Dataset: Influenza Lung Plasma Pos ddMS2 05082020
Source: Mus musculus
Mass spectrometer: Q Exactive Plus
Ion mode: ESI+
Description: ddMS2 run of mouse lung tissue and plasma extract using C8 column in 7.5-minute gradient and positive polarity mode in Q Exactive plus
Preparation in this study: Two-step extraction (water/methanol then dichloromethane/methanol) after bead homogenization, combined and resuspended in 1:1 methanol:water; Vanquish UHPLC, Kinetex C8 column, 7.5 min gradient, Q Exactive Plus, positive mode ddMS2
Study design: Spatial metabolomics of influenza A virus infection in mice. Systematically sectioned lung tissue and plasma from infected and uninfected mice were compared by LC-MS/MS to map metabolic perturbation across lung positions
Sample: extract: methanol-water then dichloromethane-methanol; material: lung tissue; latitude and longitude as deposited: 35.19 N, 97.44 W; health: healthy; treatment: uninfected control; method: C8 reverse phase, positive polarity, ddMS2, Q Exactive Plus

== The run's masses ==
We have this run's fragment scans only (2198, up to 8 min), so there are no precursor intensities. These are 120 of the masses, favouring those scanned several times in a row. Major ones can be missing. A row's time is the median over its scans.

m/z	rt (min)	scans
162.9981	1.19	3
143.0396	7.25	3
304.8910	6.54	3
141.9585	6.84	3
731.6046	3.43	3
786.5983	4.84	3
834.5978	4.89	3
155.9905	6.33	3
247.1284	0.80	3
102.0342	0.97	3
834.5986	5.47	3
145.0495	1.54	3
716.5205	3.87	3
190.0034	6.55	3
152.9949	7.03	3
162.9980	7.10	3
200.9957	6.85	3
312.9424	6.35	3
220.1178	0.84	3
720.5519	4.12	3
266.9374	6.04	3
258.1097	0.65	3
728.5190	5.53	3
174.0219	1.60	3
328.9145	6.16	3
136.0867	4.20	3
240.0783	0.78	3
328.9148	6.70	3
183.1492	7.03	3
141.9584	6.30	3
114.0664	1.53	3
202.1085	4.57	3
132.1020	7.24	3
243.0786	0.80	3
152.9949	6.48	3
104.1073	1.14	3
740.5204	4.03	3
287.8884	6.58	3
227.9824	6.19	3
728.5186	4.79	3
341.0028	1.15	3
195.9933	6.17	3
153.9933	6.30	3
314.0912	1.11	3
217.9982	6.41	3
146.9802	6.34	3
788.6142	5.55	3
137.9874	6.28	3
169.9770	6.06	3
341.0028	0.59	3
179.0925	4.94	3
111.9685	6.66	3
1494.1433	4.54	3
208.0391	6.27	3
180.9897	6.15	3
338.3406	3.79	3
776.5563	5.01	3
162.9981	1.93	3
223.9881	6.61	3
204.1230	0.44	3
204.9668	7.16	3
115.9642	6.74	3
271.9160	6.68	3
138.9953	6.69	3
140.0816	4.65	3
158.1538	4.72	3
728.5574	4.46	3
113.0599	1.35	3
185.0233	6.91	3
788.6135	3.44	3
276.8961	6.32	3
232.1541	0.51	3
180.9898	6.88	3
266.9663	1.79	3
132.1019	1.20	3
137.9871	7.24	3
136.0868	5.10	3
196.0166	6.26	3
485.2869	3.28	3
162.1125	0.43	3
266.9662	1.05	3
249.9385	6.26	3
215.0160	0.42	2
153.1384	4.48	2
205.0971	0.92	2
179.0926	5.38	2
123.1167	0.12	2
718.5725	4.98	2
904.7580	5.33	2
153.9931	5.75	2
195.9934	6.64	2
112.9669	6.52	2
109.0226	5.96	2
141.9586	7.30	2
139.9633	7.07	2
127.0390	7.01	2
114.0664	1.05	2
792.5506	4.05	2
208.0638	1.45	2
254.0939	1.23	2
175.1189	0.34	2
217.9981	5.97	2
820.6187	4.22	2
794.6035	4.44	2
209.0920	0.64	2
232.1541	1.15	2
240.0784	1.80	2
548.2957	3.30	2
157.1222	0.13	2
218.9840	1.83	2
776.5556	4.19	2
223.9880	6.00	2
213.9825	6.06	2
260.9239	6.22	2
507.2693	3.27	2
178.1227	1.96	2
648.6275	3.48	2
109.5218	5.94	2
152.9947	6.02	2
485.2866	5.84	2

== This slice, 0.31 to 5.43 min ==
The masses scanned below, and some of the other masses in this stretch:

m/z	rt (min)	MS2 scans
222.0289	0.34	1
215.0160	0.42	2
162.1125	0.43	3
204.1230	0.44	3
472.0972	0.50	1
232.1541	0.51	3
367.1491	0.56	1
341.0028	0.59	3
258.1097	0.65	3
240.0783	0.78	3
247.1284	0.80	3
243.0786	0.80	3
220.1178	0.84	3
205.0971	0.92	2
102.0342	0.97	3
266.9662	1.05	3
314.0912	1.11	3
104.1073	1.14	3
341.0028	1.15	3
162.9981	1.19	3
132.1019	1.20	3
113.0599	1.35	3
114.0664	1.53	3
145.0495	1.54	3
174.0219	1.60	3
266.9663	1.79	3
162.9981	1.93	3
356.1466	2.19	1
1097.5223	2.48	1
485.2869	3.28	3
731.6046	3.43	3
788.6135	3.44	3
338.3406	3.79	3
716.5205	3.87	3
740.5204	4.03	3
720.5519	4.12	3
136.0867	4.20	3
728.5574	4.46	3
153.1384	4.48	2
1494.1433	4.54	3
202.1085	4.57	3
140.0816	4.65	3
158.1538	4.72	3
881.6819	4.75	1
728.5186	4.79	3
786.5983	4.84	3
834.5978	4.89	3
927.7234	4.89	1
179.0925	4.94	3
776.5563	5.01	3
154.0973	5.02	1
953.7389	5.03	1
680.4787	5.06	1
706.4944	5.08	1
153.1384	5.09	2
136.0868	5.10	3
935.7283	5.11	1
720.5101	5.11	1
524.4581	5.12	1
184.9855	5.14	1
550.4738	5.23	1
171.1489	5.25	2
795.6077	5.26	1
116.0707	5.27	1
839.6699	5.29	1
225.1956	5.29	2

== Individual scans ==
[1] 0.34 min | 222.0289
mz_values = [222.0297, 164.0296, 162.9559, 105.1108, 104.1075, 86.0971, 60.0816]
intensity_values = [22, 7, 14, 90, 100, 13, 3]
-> [M+K]+ of C5H14NO4P, probably Phosphocholine, C[N+](C)(C)CCOP(=O)([O-])O.
Annotated peaks:
222.0297: C5H14KNO4P+ precursor
162.9559: C2H5KO4P+
104.1075: C5H14NO+ choline
86.0971: C5H12N+
Possible structures for C5H14NO4P [M+K]+ (probability):
0.80 Phosphocholine, C[N+](C)(C)CCOP(=O)([O-])O
0.20 something else

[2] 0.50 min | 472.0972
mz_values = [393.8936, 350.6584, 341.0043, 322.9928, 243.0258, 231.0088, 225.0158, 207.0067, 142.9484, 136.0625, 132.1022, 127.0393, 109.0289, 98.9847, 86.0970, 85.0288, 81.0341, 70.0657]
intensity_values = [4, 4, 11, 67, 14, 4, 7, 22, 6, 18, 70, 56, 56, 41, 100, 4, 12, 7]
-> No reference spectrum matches. No confident formula. By mass alone: 136.0625 C5H6N5+, 132.1022 C6H14NO2+, 127.0393 C6H7O3+, 109.0289 C6H5O2+, 86.0970 C5H12N+, 81.0341 C5H5O+, 70.0657 C4H8N+.

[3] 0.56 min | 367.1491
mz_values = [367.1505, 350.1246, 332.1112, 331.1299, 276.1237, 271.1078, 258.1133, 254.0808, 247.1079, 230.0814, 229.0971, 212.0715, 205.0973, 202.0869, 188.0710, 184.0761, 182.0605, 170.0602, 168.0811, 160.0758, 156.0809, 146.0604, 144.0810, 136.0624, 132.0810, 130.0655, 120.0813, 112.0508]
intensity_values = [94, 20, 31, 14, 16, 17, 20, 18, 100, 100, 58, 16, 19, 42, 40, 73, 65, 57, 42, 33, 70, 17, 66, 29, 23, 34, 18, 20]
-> The ion at 184.0761 would be the monomer if this is a proton-bound dimer. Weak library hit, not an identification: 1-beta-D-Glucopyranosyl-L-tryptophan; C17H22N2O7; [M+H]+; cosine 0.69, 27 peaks. Ranked ion formulas (unconfirmed): C17H23N2O7+ 0.94. If right, neutral C17H22N2O7, [M+H]+. Under C17H23N2O7+: peaks explained: 350.1246 C17H20NO7+, 331.1299 C17H19N2O5+, 276.1237 C15H18NO4+, 258.1133 C15H16NO3+, 247.1079 C13H15N2O3+, 230.0814 C13H12NO3+, 205.0973 C11H13N2O2+, 202.0869 C12H12NO2+, 188.0710 C11H10NO2+, 184.0761 C12H10NO+, 182.0605 C12H8NO+, 170.0602 C11H8NO+, 168.0811 C12H10N+, 160.0758 C10H10NO+, 156.0809 C11H10N+, 146.0604 C9H8NO+, 144.0810 C10H10N+, 132.0810 C9H10N+, 130.0655 C9H8N+, 120.0813 C8H10N+. Neutral losses: NH3 to 350.1246, 2 H2O to 331.1299, C6H10O5 to 205.0973.

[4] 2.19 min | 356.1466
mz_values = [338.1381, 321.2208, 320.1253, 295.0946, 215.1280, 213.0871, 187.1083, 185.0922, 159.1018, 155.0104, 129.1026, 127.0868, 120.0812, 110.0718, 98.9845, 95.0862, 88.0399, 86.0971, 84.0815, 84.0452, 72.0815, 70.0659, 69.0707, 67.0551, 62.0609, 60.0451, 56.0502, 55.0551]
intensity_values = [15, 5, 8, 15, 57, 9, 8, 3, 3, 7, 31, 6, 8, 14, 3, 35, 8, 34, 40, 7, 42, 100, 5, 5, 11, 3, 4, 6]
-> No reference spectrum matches. No confident formula. Neutral losses: H2O to 338.1381, C2H8NO4P to 215.1280. By mass alone: 129.1026 C6H13N2O+, 120.0812 C8H10N+, 110.0718 C5H8N3+, 95.0862 C7H11+, 88.0399 C3H6NO2+, 86.0971 C5H12N+, 84.0815 C5H10N+, 84.0452 C4H6NO+, 72.0815 C4H10N+, 70.0659 C4H8N+, 69.0707 C5H9+, 67.0551 C5H7+, 62.0609 C2H8NO+, 55.0551 C4H7+.

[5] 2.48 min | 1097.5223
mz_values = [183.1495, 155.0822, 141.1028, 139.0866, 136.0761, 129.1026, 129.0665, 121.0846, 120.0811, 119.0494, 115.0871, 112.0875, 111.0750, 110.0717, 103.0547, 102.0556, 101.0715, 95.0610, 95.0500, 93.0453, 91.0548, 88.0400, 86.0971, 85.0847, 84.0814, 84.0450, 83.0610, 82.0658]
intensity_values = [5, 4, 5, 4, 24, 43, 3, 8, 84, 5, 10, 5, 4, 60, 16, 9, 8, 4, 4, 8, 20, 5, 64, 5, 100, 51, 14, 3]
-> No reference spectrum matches. No confident formula. By mass alone: 141.1028 C7H13N2O+, 136.0761 C8H10NO+, 129.1026 C6H13N2O+, 120.0811 C8H10N+, 115.0871 C5H11N2O+, 112.0875 C5H10N3+, 110.0717 C5H8N3+, 103.0547 C8H7+, 102.0556 C4H8NO2+, 101.0715 C4H9N2O+, 93.0453 C5H5N2+, 91.0548 C7H7+, 88.0400 C3H6NO2+, 86.0971 C5H12N+, 84.0814 C5H10N+, 84.0450 C4H6NO+, 83.0610 C4H7N2+.

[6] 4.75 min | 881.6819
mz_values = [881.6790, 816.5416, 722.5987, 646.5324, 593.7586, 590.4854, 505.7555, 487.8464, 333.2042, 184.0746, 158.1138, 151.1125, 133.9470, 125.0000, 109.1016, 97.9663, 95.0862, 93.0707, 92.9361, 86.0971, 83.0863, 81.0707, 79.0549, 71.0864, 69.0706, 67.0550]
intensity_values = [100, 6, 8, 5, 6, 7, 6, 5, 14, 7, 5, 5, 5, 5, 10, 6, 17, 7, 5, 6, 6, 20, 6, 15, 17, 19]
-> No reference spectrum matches. No confident formula. By mass alone: 151.1125 C10H15O+, 109.1016 C8H13+, 95.0862 C7H11+, 93.0707 C7H9+, 86.0971 C5H12N+, 83.0863 C6H11+, 81.0707 C6H9+, 79.0549 C6H7+, 71.0864 C5H11+, 69.0706 C5H9+, 67.0550 C5H7+.

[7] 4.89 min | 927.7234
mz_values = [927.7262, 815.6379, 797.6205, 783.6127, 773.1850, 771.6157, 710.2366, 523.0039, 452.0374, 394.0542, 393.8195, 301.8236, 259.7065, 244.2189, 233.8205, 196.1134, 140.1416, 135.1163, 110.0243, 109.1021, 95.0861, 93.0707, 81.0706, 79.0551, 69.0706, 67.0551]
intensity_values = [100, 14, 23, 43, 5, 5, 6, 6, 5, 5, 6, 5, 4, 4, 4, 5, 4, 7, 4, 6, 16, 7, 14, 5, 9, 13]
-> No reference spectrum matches. No confident formula. By mass alone: 110.0243 C5H4NO2+, 109.1021 C8H13+, 95.0861 C7H11+, 93.0707 C7H9+, 81.0706 C6H9+, 79.0551 C6H7+, 69.0706 C5H9+, 67.0551 C5H7+.

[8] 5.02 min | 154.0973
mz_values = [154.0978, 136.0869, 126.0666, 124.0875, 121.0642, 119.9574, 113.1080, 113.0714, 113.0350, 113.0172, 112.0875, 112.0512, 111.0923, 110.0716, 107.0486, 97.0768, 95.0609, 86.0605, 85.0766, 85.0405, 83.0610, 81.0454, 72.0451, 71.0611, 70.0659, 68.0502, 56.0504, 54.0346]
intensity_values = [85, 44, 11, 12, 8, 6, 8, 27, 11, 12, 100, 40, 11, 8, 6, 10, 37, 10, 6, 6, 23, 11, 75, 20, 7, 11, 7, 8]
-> [M+H]+ of C7H11N3O; best candidate, uncertain: N-Acetylhistamine, CC(=O)NCCc1c[nH]cn1.
Annotated peaks:
154.0978: C7H12N3O+ precursor
136.0869: C7H10N3+
126.0666: C5H8N3O+
124.0875: C6H10N3+
113.0714: C5H9N2O+
112.0875: C5H10N3+
112.0512: C4H6N3O+
111.0923: C6H11N2+
110.0716: C5H8N3+
97.0768: C5H9N2+
95.0609: C5H7N2+
86.0605: C4H8NO+
85.0766: C4H9N2+
85.0405: C3H5N2O+
83.0610: C4H7N2+
81.0454: C4H5N2+
72.0451: C3H6NO+
71.0611: C3H7N2+
70.0659: C4H8N+
68.0502: C4H6N+
56.0504: C3H6N+
54.0346: C3H4N+
Possible structures for C7H11N3O [M+H]+ (probability):
0.62 N-Acetylhistamine, CC(=O)NCCc1c[nH]cn1
0.38 something else

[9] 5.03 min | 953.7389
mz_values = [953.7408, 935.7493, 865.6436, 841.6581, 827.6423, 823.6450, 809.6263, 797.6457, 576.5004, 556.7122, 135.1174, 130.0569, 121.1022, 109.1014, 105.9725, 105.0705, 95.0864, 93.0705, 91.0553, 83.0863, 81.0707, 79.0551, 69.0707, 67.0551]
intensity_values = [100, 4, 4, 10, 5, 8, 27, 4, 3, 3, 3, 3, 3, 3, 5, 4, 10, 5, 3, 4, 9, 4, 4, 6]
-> Best ion formula, uncertain: C57H102NaO9+. Another ion of the same compound would help confirm this.
Annotated peaks:
953.7408: C57H102NaO9+ precursor
823.6450: C50H88NaO7+
797.6457: C54H85O4+
135.1174: C10H15+
121.1022: C9H13+
109.1014: C8H13+
105.0705: C8H9+
95.0864: C7H11+
93.0705: C7H9+
91.0553: C7H7+
83.0863: C6H11+
81.0707: C6H9+
79.0551: C6H7+
69.0707: C5H9+
67.0551: C5H7+

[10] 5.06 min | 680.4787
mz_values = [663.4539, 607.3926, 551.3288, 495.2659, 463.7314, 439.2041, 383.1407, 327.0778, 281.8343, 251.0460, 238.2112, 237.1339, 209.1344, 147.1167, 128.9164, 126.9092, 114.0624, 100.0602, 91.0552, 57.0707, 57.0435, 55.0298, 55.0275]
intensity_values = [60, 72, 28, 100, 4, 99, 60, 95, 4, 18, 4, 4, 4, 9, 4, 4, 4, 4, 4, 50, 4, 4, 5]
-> Best ion formula, uncertain: C42H67NO4P+. Likely class: Organic phosphoric acids and derivatives.
Annotated peaks:
663.4539: C42H64O4P+
607.3926: C38H56O4P+
551.3288: C34H48O4P+
439.2041: C26H32O4P+
209.1344: C16H17+
147.1167: C11H15+
91.0552: C7H7+
57.0707: C4H9+

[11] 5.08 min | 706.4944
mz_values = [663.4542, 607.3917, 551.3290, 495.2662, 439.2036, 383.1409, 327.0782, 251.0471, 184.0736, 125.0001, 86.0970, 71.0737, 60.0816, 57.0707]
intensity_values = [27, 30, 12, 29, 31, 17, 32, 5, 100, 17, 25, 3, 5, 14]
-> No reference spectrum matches. No confident formula. By mass alone: 86.0970 C5H12N+, 57.0707 C4H9+.

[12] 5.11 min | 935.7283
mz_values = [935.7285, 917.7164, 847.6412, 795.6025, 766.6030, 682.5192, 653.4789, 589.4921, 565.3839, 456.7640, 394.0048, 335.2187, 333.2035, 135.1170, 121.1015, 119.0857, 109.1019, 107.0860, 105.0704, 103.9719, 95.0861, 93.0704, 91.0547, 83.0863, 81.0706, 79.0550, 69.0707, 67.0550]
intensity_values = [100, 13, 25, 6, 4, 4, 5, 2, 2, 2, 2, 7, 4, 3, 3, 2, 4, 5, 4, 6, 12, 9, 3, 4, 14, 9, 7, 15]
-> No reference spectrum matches. No confident formula. By mass alone: 135.1170 C10H15+, 121.1015 C9H13+, 119.0857 C9H11+, 109.1019 C8H13+, 107.0860 C8H11+, 105.0704 C8H9+, 95.0861 C7H11+, 93.0704 C7H9+, 91.0547 C7H7+, 83.0863 C6H11+, 81.0706 C6H9+, 79.0550 C6H7+, 69.0707 C5H9+, 67.0550 C5H7+.

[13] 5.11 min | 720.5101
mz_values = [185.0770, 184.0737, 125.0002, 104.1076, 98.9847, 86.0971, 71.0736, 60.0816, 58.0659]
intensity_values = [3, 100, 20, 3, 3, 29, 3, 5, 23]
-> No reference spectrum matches. No confident formula. By mass alone: 86.0971 C5H12N+, 60.0816 C3H10N+, 58.0659 C3H8N+.

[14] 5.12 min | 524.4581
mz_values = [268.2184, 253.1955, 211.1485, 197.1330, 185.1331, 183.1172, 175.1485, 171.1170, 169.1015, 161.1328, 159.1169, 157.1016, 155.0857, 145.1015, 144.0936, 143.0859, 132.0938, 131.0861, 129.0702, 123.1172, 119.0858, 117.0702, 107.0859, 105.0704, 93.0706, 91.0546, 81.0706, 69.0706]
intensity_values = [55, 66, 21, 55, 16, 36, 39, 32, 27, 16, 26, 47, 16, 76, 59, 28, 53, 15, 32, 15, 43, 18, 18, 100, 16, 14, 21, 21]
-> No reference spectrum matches. Ranked ion formulas (unconfirmed): C32H63NO2P+ 0.12. By mass alone: 171.1170 C13H15+, 169.1015 C13H13+, 161.1328 C12H17+, 159.1169 C12H15+, 157.1016 C12H13+, 155.0857 C12H11+, 145.1015 C11H13+, 143.0859 C11H11+, 131.0861 C10H11+, 129.0702 C10H9+, 123.1172 C9H15+, 119.0858 C9H11+, 117.0702 C9H9+, 107.0859 C8H11+, 105.0704 C8H9+, 93.0706 C7H9+, 91.0546 C7H7+, 81.0706 C6H9+, 69.0706 C5H9+.

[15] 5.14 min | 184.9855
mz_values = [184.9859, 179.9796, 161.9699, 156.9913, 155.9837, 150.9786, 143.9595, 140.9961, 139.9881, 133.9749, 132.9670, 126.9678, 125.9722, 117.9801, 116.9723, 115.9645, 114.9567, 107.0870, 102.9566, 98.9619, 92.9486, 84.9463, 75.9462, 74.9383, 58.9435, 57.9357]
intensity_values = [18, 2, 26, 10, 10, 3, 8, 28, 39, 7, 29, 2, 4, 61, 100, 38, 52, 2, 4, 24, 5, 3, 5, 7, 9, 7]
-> Likely inorganic or metal-containing ion.

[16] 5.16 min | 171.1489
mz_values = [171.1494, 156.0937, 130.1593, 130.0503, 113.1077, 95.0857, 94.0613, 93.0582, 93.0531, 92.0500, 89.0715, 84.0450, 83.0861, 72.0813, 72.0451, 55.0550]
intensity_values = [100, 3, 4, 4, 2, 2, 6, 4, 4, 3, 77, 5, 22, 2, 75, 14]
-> C9H19N2O+; most likely C9H18N2O as [M+H]+. No structure assigned.
Annotated peaks:
171.1494: C9H19N2O+ precursor
89.0715: C3H9N2O+
84.0450: C4H6NO+
83.0861: C6H11+
72.0451: C3H6NO+
55.0550: C4H7+
Possible structures for C9H18N2O [M+H]+ (probability):
0.27 3-Cyclohexyl-1,1-dimethylurea, CN(C)C(=O)NC1CCCCC1
0.73 something else

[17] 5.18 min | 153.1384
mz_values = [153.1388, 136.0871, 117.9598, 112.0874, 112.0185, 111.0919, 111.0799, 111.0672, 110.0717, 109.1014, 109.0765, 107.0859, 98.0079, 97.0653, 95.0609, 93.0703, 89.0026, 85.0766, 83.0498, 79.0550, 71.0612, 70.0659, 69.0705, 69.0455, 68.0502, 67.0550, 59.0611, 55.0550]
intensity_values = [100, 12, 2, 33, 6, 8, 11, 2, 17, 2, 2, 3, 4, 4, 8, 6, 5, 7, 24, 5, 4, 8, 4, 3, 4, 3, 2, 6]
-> Best ion formula, uncertain: C9H17N2+. This scan alone may not settle the call.

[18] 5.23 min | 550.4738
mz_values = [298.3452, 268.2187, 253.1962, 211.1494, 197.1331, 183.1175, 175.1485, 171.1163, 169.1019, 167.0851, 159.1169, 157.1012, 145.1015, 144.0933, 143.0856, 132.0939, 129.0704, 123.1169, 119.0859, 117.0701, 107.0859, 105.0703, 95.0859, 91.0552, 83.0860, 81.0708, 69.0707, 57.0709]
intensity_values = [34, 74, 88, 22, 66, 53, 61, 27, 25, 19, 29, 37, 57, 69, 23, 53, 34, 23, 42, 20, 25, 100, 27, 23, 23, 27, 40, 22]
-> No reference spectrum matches. No confident formula. By mass alone: 169.1019 C13H13+, 159.1169 C12H15+, 145.1015 C11H13+, 143.0856 C11H11+, 129.0704 C10H9+, 123.1169 C9H15+, 119.0859 C9H11+, 117.0701 C9H9+, 107.0859 C8H11+, 105.0703 C8H9+, 95.0859 C7H11+, 91.0552 C7H7+, 83.0860 C6H11+, 81.0708 C6H9+, 69.0707 C5H9+.

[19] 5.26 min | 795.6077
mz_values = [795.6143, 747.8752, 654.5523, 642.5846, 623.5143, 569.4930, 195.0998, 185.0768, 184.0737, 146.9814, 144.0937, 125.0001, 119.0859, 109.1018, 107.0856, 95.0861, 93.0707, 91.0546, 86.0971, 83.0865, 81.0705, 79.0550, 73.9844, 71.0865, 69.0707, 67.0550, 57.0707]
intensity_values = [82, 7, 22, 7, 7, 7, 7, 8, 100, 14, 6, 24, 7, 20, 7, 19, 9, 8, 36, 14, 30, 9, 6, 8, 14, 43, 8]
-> Probably PC O-38:5, C46H84NO7P, as [M+H]+. The selected precursor is its M+1 isotope peak.

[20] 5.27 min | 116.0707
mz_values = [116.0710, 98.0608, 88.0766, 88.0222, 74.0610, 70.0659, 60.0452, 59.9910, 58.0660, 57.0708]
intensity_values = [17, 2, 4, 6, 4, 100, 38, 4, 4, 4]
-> [M+H]+ of C5H9NO2, probably Proline, O=C(O)C1CCCN1.
Annotated peaks:
116.0710: C5H10NO2+ precursor
70.0659: C4H8N+ pyrrolinium (proline/pyrrolidine immonium)
60.0452: C2H6NO+
Possible structures for C5H9NO2 [M+H]+ (probability):
0.85 Proline, O=C(O)C1CCCN1
0.15 something else

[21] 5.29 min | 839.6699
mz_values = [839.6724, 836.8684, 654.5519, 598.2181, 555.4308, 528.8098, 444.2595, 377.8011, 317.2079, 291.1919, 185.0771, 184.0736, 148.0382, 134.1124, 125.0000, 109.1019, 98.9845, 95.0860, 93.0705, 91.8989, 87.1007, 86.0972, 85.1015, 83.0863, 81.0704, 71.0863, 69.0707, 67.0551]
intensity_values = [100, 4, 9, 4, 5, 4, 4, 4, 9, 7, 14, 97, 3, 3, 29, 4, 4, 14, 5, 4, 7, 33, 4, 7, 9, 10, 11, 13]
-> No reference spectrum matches. No confident formula. By mass alone: 95.0860 C7H11+, 93.0705 C7H9+, 86.0972 C5H12N+, 83.0863 C6H11+, 81.0704 C6H9+, 71.0863 C5H11+, 69.0707 C5H9+, 67.0551 C5H7+.

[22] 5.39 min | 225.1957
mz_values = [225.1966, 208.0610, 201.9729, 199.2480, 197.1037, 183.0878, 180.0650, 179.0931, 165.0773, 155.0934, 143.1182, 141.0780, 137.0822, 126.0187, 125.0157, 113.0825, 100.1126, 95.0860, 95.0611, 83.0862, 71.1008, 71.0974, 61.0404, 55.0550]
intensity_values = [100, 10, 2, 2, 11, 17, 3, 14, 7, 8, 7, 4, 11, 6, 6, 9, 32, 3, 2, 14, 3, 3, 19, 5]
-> Dicyclohexylurea, O=C(NC1CCCCC1)NC1CCCCC1; C13H24N2O, [M+H]+. No standard was run.

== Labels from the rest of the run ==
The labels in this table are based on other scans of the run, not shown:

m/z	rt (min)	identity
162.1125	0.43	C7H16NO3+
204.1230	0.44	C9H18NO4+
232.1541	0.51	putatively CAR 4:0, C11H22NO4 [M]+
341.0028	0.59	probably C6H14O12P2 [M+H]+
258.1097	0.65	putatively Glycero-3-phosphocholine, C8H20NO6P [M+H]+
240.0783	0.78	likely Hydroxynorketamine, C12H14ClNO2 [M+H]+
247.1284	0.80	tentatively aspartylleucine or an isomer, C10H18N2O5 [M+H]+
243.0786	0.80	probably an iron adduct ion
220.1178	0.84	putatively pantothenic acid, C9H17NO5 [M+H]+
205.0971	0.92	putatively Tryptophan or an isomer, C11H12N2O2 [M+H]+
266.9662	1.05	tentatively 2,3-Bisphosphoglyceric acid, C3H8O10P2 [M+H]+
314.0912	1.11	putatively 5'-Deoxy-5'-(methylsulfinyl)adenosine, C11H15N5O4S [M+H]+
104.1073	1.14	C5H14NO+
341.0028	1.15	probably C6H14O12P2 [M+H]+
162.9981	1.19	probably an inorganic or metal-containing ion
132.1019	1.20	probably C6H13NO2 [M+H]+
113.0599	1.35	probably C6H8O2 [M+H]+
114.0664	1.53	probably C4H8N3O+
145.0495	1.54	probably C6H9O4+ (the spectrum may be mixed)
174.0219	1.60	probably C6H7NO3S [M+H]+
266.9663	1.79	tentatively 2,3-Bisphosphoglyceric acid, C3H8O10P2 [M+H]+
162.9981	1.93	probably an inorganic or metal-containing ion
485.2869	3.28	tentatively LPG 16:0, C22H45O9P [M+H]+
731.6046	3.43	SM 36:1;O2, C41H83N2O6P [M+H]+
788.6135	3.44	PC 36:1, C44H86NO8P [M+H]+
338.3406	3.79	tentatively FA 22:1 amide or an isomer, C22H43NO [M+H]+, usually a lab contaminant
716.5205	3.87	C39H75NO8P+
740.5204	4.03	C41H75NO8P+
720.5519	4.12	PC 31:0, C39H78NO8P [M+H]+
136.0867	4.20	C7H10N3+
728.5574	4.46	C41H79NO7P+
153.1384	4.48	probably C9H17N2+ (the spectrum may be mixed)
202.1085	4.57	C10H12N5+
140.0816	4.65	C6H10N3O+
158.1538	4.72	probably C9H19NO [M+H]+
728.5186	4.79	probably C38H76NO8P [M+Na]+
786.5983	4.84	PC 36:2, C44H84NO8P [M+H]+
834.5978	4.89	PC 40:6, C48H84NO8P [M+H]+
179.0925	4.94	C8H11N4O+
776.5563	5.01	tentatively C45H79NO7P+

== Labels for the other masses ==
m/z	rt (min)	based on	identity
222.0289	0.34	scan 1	likely Phosphocholine, C5H14NO4P [M+K]+
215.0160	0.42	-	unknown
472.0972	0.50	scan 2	unknown
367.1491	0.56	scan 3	unknown
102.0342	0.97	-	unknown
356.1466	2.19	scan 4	unknown
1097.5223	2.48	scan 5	unknown
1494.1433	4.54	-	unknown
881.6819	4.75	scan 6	unknown
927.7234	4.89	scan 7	unknown
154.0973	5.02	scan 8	tentatively N-Acetylhistamine, C7H11N3O [M+H]+
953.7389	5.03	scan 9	tentatively C57H102NaO9+
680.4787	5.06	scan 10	tentatively C42H67NO4P+
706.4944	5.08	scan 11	unknown
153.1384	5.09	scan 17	tentatively C9H17N2+
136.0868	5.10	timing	probably [M+H-H2O]+ of the molecule that gives 154.0973 (tentatively N-Acetylhistamine)
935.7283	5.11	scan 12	unknown
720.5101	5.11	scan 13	unknown
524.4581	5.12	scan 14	unknown
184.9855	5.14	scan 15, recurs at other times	probably an inorganic or metal-containing ion (perhaps background, or a peak's tail)
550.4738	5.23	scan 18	unknown
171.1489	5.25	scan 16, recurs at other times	probably C9H18N2O [M+H]+ (perhaps background, or a peak's tail)
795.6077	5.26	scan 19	perhaps an isotope peak of C46H85NO7P+
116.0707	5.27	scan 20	likely Proline, C5H9NO2 [M+H]+
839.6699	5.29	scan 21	unknown
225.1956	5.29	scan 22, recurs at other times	likely Dicyclohexylurea, C13H24N2O [M+H]+, usually a lab contaminant (perhaps background, or a peak's tail)

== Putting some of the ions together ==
- At 5.02 min, 2 masses probably come from one molecule, tentatively N-Acetylhistamine (C7H11N3O): 154.0973 [M+H]+ and 136.0868 [M+H-H2O]+.